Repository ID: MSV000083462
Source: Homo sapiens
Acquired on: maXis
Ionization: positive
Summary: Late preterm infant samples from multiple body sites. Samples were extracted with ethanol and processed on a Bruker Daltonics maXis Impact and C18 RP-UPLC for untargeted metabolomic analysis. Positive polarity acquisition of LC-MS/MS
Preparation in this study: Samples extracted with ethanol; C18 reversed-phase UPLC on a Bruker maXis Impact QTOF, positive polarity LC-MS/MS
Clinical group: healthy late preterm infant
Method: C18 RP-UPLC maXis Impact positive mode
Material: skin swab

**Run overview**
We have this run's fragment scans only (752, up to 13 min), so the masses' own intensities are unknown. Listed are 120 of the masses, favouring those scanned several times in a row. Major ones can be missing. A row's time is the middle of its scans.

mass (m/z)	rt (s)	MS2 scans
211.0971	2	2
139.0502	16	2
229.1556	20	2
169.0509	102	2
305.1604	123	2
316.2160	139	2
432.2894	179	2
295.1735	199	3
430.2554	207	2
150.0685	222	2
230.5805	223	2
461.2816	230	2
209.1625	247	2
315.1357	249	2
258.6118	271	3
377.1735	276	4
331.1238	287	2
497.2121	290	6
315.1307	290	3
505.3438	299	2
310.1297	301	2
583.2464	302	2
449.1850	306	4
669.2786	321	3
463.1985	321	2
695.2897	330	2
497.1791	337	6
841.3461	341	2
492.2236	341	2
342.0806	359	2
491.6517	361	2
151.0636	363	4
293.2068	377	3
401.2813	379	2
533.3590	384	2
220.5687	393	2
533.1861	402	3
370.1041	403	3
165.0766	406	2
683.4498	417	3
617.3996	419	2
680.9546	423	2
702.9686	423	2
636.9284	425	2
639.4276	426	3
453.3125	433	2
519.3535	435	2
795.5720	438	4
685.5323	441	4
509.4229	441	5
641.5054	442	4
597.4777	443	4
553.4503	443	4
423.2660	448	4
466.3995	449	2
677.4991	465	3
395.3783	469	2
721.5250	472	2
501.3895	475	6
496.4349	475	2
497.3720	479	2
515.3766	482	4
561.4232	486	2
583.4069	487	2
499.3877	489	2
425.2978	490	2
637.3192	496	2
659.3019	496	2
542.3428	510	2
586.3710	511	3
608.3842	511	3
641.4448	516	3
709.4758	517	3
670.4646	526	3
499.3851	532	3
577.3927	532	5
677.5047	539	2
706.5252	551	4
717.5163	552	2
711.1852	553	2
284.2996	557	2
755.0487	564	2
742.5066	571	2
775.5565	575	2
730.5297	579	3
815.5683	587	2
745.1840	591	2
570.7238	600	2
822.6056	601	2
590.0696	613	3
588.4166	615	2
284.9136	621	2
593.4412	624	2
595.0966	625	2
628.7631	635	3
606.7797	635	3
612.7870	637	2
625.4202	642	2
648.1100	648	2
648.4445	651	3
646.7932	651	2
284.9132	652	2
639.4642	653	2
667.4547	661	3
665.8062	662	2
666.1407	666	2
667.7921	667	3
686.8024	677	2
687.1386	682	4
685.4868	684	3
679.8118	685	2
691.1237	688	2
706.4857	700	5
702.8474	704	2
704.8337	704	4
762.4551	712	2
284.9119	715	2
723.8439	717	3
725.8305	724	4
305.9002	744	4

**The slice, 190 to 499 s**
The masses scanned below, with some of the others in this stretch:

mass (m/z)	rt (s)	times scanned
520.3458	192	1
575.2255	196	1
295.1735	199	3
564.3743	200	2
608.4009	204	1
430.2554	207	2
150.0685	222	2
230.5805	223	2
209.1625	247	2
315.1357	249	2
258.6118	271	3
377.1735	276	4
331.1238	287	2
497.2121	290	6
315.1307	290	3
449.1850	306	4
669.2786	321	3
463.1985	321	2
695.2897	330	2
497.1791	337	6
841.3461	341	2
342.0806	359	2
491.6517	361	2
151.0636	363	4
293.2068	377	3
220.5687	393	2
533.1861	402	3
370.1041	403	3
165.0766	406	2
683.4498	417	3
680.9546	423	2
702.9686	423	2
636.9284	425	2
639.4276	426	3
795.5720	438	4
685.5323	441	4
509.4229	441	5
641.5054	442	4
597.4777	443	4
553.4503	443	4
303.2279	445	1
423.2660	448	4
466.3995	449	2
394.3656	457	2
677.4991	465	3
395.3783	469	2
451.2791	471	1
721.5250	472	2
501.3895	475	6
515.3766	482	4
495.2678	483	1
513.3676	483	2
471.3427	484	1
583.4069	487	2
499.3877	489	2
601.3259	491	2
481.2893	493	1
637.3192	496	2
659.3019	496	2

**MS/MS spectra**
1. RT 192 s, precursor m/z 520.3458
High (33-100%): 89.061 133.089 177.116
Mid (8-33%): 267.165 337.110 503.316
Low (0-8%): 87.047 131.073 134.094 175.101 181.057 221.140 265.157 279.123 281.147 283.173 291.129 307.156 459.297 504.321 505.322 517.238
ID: Losses from the precursor: NH3 to 503.316. Low-mass fragments fit 89.061 C4H9O2+. Possible markers: 89.061 (polyethylene glycol unit).

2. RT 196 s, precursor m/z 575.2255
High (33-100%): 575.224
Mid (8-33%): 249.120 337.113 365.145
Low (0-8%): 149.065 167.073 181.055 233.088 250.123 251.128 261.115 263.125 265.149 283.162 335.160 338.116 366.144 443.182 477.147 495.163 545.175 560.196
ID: Best ion formula, uncertain: C31H36NaO9+. This scan alone may not settle the call.

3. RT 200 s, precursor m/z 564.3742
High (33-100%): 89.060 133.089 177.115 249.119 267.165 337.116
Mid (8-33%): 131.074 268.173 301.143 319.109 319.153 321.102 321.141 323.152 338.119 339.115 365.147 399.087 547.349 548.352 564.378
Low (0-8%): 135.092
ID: Losses from the precursor: NH3 to 547.349. Low-mass fragments fit 89.060 C4H9O2+. Possible markers: 89.060 (polyethylene glycol unit).

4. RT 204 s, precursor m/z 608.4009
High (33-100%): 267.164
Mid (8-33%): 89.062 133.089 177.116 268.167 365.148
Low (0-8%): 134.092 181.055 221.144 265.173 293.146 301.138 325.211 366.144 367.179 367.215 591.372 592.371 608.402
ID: Low-mass fragments fit 89.062 C4H9O2+. Possible markers: 89.062 (polyethylene glycol unit).

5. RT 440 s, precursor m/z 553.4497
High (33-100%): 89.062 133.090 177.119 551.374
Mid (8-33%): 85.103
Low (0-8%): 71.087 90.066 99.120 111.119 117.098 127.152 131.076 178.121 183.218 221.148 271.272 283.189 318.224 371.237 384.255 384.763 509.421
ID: Low-mass fragments fit 111.119 C8H15+, 85.103 C6H13+, 71.087 C5H11+.

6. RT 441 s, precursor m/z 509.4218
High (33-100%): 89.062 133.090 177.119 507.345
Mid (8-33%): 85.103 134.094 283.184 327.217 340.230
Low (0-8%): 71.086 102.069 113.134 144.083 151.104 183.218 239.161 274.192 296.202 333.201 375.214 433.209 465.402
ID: Low-mass fragments fit 85.103 C6H13+, 71.086 C5H11+.

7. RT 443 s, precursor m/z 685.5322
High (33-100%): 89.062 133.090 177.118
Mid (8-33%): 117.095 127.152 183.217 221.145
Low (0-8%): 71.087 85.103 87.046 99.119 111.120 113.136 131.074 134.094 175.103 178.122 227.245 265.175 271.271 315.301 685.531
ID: Low-mass fragments fit 87.046 C4H7O2+, 85.103 C6H13+, 71.087 C5H11+.

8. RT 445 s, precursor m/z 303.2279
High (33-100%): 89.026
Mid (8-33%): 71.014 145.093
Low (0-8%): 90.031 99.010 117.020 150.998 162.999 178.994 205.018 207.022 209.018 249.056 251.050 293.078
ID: Tentative formulas, best first: C15H31N2O4+, score 0.14. Low-mass fragments fit 71.014 C3H3O2+.

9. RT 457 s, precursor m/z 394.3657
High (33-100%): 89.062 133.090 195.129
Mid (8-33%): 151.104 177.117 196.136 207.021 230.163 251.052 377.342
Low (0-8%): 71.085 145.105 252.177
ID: Losses from the precursor: NH3 to 377.342. Low-mass fragments fit 71.085 C5H11+.

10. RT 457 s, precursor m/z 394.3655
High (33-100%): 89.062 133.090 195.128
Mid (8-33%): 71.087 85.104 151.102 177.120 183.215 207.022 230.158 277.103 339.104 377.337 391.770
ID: Losses from the precursor: NH3 to 377.337. Low-mass fragments fit 71.087 C5H11+.

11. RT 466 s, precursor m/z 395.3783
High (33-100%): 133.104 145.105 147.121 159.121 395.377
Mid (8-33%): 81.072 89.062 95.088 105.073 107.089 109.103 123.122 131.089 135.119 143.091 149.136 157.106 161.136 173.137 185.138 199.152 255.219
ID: Low-mass fragments fit 135.119 C10H15+, 89.062 C4H9O2+. Possible markers: 89.062 (polyethylene glycol unit).

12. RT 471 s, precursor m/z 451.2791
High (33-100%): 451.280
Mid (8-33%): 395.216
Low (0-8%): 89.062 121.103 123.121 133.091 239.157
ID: Best ion formula, uncertain: C27H40NaO4+. This ion alone may not settle the call.
Assigned peaks:
121.103: C9H13+
395.216: C23H32NaO4+ (loss of C4H8)
451.280: C27H40NaO4+ precursor

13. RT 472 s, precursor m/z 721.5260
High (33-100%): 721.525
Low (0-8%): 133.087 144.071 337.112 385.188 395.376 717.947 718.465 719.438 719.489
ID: Best ion formula, uncertain: C40H74NaO9+. This ion alone may not settle the call.

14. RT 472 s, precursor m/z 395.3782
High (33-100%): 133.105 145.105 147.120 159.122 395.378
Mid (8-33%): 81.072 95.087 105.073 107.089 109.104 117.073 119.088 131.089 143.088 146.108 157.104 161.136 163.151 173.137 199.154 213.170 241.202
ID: Low-mass fragments fit 95.087 C7H11+, 81.072 C6H9+.

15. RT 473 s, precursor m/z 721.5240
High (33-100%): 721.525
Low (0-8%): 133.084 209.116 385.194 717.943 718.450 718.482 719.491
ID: Ion formula C40H74NaO9+; adduct and structure open. This ion alone may not settle the call.

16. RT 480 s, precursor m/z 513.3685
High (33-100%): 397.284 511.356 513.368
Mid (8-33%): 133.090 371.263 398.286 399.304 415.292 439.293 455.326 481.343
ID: Tentative formulas, best first: C31H49N2O4+, score 0.29. Losses from the precursor: CH4O to 481.343.

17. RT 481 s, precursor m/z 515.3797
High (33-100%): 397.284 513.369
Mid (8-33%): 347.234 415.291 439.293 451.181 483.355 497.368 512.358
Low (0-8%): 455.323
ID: Tentative formulas, best first: C26H51N4O6+, score 0.29. Losses from the precursor: CH4O to 483.355.

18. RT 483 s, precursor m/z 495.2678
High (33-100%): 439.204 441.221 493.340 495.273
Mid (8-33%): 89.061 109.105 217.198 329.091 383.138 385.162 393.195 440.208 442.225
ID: C30H40O4P+; most likely C30H39O4P as [M+H]+. No structure assigned. This scan alone may not settle the call.
Assigned peaks:
217.198: C16H25+
329.091: C18H18O4P+ (loss of C12H22)
383.138: C22H24O4P+ (loss of C8H16)
439.204: C26H32O4P+ (loss of C4H8)
441.221: C26H34O4P+ (loss of C4H6)
Candidates for C30H39O4P [M+H]+, with the chance of each:
tris(4-tert-butylphenyl) phosphate, CC(C)(C)c1ccc(OP(=O)(Oc2ccc(C(C)(C)C)cc2)Oc2ccc(C(C)(C)C)cc2)cc1 (0.33)
tris[4-(2-methylpropyl)phenyl] phosphate, CC(C)Cc1ccc(OP(=O)(Oc2ccc(CC(C)C)cc2)Oc2ccc(CC(C)C)cc2)cc1 (0.10)
something else (0.57)

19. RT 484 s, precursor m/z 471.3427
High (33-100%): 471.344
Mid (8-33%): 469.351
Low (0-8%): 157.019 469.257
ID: Best ion formula, uncertain: C30H47O4+. This scan alone may not settle the call.

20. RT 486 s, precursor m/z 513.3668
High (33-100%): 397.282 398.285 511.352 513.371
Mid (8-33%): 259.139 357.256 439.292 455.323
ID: Tentative formulas, best first: C31H49N2O4+, score 0.12.

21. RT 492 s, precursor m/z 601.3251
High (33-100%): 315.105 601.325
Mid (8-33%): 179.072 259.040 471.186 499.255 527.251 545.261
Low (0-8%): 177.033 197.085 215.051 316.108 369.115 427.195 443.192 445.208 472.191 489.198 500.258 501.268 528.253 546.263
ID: Tentative formulas, best first: C30H49O12+, score 0.17. Losses from the precursor: C4H8 to 545.261.

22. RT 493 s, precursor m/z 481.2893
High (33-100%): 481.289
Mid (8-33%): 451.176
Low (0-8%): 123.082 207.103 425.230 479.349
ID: Best ion formula, uncertain: C32H37N2O2+. This scan alone may not settle the call.

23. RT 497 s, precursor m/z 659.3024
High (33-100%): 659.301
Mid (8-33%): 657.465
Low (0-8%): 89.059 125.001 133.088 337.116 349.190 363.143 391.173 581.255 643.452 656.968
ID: Losses from the precursor: C6H6 to 581.255. Low-mass fragments fit 89.059 C4H9O2+. Possible markers: 89.059 (polyethylene glycol unit).

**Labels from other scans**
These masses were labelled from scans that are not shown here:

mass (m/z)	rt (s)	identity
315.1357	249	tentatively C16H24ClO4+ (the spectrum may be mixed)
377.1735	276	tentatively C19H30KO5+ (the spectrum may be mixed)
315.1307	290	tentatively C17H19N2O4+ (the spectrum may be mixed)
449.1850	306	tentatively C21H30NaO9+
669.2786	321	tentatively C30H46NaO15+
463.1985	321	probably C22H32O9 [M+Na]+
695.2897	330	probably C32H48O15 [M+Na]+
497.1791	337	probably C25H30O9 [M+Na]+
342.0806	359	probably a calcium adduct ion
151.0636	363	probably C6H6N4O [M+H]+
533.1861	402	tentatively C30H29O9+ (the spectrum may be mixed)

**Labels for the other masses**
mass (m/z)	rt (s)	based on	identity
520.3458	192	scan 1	unknown
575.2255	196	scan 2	tentatively C31H36NaO9+
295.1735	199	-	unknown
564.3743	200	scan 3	unknown
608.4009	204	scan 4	unknown
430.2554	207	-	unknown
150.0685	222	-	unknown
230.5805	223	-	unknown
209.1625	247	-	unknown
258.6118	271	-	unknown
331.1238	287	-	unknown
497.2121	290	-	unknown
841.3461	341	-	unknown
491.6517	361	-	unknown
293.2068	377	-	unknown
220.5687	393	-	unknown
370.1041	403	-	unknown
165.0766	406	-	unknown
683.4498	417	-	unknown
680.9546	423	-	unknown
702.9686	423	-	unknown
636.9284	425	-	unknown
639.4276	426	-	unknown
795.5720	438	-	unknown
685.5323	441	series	probably an ethoxylated polymer, in a series 44.026 Da apart in neutral mass
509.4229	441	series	probably an ethoxylated polymer, in a series 44.026 Da apart in neutral mass
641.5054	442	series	probably an ethoxylated polymer, in a series 44.026 Da apart in neutral mass
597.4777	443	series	probably an ethoxylated polymer, in a series 44.026 Da apart in neutral mass
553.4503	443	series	probably an ethoxylated polymer, in a series 44.026 Da apart in neutral mass
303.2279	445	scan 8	unknown
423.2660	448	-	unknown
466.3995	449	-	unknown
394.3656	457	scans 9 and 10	unknown
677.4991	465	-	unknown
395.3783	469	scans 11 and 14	unknown
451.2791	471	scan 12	tentatively C27H40NaO4+
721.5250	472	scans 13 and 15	tentatively C40H74NaO9+
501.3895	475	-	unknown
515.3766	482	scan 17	unknown
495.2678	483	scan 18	probably C30H39O4P [M+H]+
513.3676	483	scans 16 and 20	unknown
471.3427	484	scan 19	tentatively C30H47O4+
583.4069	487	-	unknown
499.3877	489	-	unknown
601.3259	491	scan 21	unknown
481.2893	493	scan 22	tentatively C32H37N2O2+
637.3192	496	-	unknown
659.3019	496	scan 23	unknown